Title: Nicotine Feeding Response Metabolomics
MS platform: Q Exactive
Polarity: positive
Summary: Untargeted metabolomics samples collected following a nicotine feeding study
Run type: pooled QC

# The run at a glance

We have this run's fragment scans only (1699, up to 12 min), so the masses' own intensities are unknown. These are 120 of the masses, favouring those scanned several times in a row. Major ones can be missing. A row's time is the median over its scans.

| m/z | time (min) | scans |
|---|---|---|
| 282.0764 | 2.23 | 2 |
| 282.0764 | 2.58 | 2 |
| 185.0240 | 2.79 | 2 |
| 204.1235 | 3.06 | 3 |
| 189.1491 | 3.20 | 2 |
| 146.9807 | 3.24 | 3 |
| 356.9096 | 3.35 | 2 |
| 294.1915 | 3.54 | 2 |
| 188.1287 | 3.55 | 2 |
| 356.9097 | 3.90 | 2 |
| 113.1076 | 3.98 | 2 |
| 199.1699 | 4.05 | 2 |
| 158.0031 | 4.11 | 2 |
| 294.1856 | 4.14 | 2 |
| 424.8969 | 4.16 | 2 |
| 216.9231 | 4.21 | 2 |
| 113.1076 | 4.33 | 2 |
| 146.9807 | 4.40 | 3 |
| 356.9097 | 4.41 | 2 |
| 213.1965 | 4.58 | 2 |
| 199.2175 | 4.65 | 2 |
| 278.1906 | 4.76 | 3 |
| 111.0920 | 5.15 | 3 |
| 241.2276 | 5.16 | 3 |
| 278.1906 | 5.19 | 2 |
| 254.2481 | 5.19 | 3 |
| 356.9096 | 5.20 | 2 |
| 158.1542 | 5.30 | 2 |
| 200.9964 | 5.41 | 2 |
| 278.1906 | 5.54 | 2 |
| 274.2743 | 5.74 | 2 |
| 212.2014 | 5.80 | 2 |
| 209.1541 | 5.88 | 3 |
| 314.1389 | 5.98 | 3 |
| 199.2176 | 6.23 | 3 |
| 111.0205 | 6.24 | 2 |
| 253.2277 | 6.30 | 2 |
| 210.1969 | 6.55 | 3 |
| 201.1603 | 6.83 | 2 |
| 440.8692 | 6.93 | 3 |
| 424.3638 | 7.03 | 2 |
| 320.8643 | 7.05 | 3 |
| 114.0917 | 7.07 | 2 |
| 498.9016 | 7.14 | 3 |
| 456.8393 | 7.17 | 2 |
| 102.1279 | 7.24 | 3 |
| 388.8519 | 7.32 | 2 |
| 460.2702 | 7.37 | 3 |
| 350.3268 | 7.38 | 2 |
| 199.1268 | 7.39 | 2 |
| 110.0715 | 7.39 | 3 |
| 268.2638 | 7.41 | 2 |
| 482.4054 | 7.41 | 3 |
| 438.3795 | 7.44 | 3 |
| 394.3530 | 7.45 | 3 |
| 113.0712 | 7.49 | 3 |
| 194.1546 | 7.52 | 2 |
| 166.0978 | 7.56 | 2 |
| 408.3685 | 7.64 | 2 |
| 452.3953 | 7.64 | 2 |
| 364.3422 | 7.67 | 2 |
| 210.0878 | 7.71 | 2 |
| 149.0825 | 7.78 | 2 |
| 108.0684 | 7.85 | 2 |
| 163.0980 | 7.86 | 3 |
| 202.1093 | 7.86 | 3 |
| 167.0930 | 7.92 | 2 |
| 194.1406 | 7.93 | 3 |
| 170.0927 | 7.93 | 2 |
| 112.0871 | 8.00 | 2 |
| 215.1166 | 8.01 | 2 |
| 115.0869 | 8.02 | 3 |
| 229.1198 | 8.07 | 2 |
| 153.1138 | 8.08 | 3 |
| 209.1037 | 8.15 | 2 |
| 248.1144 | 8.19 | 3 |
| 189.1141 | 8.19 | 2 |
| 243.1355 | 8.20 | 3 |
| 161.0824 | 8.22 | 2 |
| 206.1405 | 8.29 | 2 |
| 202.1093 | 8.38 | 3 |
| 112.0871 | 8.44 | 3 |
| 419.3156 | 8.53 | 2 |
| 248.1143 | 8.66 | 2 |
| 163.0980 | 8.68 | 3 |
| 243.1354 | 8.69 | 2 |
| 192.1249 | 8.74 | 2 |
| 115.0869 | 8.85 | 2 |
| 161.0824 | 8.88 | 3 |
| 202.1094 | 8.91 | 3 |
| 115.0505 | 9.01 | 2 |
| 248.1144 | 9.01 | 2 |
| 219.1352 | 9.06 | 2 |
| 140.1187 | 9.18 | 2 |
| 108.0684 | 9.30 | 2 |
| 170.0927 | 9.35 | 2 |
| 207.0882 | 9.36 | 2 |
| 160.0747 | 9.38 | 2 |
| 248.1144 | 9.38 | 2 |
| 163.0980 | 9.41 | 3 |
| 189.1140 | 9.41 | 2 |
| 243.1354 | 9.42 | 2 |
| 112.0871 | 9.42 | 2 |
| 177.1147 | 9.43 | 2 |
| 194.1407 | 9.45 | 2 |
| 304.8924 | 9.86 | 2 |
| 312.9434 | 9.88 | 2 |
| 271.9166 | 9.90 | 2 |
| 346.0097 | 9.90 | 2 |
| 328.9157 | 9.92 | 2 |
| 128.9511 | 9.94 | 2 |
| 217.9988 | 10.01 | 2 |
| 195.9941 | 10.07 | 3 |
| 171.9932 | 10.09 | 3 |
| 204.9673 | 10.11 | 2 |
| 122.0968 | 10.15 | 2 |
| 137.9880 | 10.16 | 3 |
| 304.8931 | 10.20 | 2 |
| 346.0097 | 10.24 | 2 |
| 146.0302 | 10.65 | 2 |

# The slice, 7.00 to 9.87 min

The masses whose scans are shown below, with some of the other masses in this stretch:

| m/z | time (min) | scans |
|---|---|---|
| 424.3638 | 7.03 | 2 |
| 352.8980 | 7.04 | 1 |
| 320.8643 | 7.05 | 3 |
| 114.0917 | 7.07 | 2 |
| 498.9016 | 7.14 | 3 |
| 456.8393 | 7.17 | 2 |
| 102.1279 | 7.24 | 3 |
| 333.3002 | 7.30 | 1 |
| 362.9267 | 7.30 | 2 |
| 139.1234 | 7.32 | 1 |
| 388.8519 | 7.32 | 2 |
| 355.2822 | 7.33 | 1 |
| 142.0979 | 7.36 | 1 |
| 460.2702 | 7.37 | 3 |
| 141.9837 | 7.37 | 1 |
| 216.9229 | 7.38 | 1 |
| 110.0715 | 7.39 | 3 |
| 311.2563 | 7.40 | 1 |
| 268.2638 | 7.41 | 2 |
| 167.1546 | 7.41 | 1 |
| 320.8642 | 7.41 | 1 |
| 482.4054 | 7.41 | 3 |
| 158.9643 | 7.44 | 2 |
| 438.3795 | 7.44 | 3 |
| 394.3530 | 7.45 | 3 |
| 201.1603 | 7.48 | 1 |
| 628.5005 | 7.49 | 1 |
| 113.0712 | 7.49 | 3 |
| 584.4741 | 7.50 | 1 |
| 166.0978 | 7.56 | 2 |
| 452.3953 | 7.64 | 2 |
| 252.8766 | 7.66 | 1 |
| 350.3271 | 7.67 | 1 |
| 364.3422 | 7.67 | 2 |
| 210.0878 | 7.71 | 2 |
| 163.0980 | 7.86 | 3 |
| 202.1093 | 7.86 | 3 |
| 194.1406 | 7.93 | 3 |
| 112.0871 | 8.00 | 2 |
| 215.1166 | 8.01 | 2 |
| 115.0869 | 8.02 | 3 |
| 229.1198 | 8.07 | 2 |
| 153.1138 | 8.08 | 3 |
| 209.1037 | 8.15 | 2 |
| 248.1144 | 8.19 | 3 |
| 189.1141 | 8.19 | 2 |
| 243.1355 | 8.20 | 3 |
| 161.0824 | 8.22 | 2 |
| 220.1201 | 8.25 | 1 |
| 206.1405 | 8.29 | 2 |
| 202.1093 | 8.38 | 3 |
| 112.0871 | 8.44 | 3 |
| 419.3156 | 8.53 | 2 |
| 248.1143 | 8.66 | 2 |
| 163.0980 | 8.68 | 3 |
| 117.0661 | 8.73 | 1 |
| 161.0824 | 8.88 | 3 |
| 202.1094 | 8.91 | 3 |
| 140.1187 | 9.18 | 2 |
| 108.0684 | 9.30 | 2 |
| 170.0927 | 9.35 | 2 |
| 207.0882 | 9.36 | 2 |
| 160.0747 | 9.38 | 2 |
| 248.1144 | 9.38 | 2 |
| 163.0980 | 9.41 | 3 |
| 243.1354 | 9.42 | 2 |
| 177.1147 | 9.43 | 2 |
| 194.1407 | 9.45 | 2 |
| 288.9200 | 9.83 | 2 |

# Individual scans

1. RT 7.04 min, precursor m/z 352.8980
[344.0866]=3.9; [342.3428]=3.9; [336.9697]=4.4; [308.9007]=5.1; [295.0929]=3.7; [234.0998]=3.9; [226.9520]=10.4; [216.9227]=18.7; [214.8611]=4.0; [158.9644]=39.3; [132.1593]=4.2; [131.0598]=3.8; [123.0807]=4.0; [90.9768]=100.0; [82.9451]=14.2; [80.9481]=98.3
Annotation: Reads as inorganic or metal-containing ion.

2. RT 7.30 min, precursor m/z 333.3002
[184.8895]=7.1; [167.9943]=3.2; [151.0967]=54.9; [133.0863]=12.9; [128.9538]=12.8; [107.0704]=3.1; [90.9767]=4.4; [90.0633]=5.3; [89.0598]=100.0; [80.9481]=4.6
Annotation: [M+H]+ of C19H40O4; a weak lead is 2-[2-(2-tridecoxyethoxy)ethoxy]ethanol, CCCCCCCCCCCCCOCCOCCOCCO or something close to it. Class: Organooxygen compounds.

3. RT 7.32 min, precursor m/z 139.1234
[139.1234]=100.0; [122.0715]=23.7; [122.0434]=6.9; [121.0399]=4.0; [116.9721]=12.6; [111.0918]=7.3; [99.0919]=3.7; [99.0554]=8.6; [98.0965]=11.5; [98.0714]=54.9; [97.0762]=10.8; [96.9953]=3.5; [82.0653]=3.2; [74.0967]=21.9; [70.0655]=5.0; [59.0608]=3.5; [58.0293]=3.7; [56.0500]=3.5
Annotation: Mass differences fit C2H4 to 111.0918, C3H6 to 97.0762. Best ion formula, uncertain: C8H15N2+. This spectrum alone may not be enough to confirm it.

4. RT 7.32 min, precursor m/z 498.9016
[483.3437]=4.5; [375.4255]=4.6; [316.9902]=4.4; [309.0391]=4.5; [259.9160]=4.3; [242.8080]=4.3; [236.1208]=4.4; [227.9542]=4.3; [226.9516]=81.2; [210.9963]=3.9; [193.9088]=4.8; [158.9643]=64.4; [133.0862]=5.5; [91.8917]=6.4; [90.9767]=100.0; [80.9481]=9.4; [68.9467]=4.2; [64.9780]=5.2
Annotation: Reads as salt cluster ion.

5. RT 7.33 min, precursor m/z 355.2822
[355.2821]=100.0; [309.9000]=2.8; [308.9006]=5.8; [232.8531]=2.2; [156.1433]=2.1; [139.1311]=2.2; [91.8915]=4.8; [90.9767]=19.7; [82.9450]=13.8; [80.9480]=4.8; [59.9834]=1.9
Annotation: Appears at about the same time as scan 2, and the two masses fit one molecule, C19H40O4, as [M+H]+ there and [M+Na]+ here. So this ion is probably C19H40NaO4+.

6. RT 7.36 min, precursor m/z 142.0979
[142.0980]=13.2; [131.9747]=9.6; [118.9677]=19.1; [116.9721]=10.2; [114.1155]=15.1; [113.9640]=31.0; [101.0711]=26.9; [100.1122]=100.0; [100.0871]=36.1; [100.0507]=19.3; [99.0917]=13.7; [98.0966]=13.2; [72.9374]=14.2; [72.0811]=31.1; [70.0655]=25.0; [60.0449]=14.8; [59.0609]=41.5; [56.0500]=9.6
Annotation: Mass differences fit C2H2O to 100.0871, C3H6 to 100.0507, HNCO to 99.0917. The ion is C6H12N3O+.

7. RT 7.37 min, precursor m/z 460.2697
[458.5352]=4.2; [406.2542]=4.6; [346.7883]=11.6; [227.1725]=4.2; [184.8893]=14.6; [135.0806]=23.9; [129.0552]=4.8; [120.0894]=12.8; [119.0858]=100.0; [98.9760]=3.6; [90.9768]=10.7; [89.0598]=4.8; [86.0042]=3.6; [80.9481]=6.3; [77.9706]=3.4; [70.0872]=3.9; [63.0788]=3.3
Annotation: Low-mass fragments fit 135.0806 C9H11O+, 119.0858 C9H11+. Formula candidates: C26H38NO6+ 0.14.

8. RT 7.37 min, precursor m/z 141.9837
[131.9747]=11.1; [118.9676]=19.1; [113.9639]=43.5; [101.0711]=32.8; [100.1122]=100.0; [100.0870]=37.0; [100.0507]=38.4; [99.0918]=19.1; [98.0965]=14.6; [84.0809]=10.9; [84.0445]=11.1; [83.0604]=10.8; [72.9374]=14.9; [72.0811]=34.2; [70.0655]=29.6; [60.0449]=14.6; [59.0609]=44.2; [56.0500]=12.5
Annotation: No confident match or formula.

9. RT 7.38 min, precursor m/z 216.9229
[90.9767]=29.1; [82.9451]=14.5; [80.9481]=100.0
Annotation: Probably not a sample metabolite as such: salt cluster ion, C2O2ClF3Na3+.

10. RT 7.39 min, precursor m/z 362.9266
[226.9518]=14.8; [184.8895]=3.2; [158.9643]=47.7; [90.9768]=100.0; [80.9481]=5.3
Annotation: Reads as salt cluster ion.

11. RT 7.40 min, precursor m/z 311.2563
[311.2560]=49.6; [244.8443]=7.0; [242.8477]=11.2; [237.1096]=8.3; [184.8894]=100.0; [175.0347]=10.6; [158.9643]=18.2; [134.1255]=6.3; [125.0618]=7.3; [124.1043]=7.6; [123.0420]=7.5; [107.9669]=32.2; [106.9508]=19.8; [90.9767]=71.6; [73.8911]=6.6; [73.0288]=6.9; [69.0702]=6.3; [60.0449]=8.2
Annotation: The ion is C17H36NaO3+. This ion alone may not settle the call. Much of the strong signal is not assigned to this ion.

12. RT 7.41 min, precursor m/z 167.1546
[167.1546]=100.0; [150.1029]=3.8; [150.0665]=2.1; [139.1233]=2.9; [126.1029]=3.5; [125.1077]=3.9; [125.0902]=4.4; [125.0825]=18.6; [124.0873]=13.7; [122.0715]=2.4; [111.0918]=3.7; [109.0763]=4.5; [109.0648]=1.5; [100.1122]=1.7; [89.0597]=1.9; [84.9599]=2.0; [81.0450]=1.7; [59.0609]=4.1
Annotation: Mass differences fit C2H4 to 139.1233, C3H6 to 125.1077, C4H8 to 111.0918. Best ion formula, uncertain: C10H19N2+. This spectrum alone may not be enough to confirm it.

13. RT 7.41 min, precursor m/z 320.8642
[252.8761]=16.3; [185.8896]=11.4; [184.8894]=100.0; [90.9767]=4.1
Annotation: Reads as inorganic or metal-containing ion.

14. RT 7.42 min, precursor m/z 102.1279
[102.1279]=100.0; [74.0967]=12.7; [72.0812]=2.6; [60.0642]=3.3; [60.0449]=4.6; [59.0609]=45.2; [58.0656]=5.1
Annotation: Mass differences fit C2H4 to 74.0967. The ion is C6H16N+.

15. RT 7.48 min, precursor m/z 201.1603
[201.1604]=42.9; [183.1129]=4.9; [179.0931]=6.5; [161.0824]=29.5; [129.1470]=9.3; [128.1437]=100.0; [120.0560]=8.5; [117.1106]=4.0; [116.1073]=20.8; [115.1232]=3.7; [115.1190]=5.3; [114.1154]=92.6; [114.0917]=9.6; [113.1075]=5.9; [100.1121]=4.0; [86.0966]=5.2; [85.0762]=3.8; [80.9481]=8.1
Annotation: Best ion formula, uncertain: C10H21N2O2+. This spectrum alone may not be enough to confirm it.

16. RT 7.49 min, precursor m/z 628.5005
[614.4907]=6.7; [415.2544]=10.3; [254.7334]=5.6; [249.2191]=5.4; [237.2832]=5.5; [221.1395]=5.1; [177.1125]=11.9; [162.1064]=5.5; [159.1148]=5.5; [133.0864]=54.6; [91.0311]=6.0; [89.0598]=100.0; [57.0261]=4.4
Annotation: [M+NH4]+ of C32H66O10; a weak lead is CCCCCCCCCCCCCCOCCOCCOCCOCCOCCOCCOCCOCCOCCO or something close to it. Class: Organooxygen compounds.

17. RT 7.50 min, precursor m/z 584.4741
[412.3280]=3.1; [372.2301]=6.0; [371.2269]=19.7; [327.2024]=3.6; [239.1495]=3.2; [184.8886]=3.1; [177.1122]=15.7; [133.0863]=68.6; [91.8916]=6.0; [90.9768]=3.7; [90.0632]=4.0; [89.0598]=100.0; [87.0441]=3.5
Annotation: [M+NH4]+ of C30H62O9; a weak lead is CCCCCCCCCCCCCCOCCOCCOCCOCCOCCOCCOCCOCCO or something close to it.

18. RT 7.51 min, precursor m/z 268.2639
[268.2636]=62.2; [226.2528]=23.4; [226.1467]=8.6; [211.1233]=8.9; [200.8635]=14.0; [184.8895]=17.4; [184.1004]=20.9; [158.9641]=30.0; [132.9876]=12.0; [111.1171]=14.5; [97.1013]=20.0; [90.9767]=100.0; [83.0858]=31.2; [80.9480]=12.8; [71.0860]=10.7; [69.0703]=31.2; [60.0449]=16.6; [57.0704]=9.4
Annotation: Mass differences fit C2H2O to 226.2528. Best ion formula, uncertain: C17H34NO+.

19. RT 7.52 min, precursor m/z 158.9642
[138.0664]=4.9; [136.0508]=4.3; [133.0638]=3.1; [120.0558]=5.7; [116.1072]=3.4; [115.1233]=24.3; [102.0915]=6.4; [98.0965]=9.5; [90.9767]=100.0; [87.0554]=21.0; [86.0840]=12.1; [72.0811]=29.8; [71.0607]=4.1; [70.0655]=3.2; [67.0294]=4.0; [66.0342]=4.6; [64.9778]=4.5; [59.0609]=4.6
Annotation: Unassigned.

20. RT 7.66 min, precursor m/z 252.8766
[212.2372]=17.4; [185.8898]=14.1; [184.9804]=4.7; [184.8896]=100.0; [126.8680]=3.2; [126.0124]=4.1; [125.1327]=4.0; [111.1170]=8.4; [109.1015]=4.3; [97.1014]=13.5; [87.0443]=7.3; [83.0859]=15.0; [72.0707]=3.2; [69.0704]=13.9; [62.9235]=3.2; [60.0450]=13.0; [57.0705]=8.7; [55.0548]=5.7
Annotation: Unassigned.

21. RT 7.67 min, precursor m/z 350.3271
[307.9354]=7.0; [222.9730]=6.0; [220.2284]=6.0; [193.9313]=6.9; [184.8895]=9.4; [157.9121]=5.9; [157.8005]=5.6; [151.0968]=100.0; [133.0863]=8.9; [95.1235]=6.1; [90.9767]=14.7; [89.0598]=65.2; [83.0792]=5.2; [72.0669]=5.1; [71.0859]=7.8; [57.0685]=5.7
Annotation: [M+NH4]+ of C19H40O4; a weak lead is 2-[2-(2-tridecoxyethoxy)ethoxy]ethanol, CCCCCCCCCCCCCOCCOCCOCCO or something close to it. This scan alone may not settle the call.
Structure candidates for C19H40O4 [M+NH4]+, most likely first:
- 2-[2-(2-tridecoxyethoxy)ethoxy]ethanol, CCCCCCCCCCCCCOCCOCCOCCO 31%
- 2-[2-(2-tridecan-2-yloxyethoxy)ethoxy]ethanol, CCCCCCCCCCCC(C)OCCOCCOCCO 4%
- 2-[2-[2-(11-methyldodecoxy)ethoxy]ethoxy]ethanol, CC(C)CCCCCCCCCCOCCOCCOCCO 3%
- other 62%

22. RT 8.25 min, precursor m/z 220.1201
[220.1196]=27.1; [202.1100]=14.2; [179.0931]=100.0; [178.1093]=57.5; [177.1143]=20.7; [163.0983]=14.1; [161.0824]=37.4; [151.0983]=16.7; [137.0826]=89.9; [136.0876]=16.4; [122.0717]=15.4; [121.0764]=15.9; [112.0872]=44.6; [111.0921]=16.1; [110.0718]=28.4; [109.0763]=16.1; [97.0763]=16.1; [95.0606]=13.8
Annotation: Mass differences fit H2O to 202.1100, C2H2O to 178.1093, HNCO to 177.1143. Best ion formula, uncertain: C10H14N5O+.

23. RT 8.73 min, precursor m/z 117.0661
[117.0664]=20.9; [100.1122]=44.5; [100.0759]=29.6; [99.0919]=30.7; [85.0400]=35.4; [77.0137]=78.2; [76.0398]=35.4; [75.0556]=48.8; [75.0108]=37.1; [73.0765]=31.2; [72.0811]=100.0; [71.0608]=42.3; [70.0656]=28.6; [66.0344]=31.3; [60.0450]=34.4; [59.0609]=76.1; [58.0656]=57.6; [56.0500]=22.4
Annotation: Mass differences fit CH4O to 85.0400, C2H2O to 75.0556, CO2 to 73.0765, CH2O2 to 71.0608. The ion is C4H9N2O2+.

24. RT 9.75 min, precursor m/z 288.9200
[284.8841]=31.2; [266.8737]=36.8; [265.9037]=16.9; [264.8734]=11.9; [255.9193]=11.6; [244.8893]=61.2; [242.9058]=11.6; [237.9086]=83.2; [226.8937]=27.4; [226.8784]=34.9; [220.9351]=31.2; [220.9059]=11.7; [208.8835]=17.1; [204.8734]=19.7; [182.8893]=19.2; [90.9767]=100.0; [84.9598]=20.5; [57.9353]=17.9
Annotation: Reads as inorganic or metal-containing ion.

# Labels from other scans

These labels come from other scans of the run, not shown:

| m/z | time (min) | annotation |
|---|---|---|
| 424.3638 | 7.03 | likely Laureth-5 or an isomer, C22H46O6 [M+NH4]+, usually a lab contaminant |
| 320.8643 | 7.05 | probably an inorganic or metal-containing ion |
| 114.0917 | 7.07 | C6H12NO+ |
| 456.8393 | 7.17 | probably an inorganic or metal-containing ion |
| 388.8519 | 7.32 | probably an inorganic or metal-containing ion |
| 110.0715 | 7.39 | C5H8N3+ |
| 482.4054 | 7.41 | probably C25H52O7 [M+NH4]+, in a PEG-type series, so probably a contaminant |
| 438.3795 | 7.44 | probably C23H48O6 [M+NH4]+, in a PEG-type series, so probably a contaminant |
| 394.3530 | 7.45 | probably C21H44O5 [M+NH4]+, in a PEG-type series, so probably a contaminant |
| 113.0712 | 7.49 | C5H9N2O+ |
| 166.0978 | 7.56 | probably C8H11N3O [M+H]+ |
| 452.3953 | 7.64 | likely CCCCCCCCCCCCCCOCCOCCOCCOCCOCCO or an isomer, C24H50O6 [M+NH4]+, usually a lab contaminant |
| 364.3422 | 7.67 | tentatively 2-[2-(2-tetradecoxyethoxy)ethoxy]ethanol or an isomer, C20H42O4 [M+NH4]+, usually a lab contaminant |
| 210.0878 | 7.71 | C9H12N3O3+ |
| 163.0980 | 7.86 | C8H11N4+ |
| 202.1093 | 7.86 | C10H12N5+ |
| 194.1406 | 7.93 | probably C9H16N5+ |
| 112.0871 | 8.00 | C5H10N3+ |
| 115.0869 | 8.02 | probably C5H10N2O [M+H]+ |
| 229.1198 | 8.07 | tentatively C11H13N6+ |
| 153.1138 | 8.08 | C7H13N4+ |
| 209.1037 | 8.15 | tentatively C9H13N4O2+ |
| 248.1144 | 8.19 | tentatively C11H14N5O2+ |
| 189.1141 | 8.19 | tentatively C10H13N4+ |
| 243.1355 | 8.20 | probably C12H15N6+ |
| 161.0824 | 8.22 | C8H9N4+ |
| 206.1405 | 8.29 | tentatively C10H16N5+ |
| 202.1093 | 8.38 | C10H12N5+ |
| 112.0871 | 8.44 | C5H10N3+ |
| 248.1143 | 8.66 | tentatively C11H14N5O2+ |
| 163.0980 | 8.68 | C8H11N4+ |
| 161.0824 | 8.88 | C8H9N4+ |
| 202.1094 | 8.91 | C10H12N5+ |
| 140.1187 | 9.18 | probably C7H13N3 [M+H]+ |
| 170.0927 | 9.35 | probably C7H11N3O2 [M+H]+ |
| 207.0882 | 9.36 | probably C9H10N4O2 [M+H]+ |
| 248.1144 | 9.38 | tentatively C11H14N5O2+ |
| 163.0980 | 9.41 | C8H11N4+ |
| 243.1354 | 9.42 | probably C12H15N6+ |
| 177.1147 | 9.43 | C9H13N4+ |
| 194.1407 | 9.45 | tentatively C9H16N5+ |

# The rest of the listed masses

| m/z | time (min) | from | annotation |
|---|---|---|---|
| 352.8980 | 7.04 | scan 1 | probably an inorganic or metal-containing ion |
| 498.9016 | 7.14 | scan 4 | probably a salt cluster ion |
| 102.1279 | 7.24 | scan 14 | probably C6H16N+ |
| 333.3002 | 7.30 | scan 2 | tentatively 2-[2-(2-tridecoxyethoxy)ethoxy]ethanol or an isomer, C19H40O4 [M+H]+, usually a lab contaminant |
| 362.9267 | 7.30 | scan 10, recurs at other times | probably a salt cluster ion (perhaps background, or a peak's tail) |
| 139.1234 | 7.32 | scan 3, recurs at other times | tentatively C8H15N2+ (perhaps background, or a peak's tail) |
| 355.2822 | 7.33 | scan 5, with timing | probably [M+Na]+ of the molecule that gives 333.3002 (tentatively 2-[2-(2-tridecoxyethoxy)ethoxy]ethanol or an isomer), usually a lab contaminant |
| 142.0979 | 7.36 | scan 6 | C6H12N3O+ |
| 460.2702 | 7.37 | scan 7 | no label |
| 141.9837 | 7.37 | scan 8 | no label |
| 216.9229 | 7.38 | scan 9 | probably a salt cluster ion |
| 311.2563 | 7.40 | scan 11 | probably C17H36NaO3+ (the spectrum may be mixed) |
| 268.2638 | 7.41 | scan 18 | tentatively C17H34NO+ |
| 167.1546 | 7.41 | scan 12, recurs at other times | tentatively C10H19N2+ (perhaps background, or a peak's tail) |
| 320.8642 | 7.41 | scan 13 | probably an inorganic or metal-containing ion |
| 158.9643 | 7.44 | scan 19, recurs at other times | no label (perhaps background, or a peak's tail) |
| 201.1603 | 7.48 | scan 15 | tentatively C10H21N2O2+ |
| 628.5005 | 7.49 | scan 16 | tentatively CCCCCCCCCCCCCCOCCOCCOCCOCCOCCOCCOCCOCCOCCO or an isomer, C32H66O10 [M+NH4]+, usually a lab contaminant |
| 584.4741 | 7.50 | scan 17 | tentatively CCCCCCCCCCCCCCOCCOCCOCCOCCOCCOCCOCCOCCO or an isomer, C30H62O9 [M+NH4]+, usually a lab contaminant |
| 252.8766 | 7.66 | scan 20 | no label |
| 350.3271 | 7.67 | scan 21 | tentatively 2-[2-(2-tridecoxyethoxy)ethoxy]ethanol or an isomer, C19H40O4 [M+NH4]+, usually a lab contaminant |
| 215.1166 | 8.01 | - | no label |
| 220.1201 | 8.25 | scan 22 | tentatively C10H14N5O+ |
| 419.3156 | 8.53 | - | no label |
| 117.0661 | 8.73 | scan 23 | probably C4H9N2O2+ |
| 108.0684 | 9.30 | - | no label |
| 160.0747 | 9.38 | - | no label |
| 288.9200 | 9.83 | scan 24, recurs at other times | probably an inorganic or metal-containing ion (perhaps background, or a peak's tail) |

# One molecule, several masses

- At 7.30 min, 2 masses probably come from one molecule, tentatively 2-[2-(2-tridecoxyethoxy)ethoxy]ethanol or an isomer (C19H40O4), usually a lab contaminant: 333.3002 [M+H]+ and 355.2822 [M+Na]+.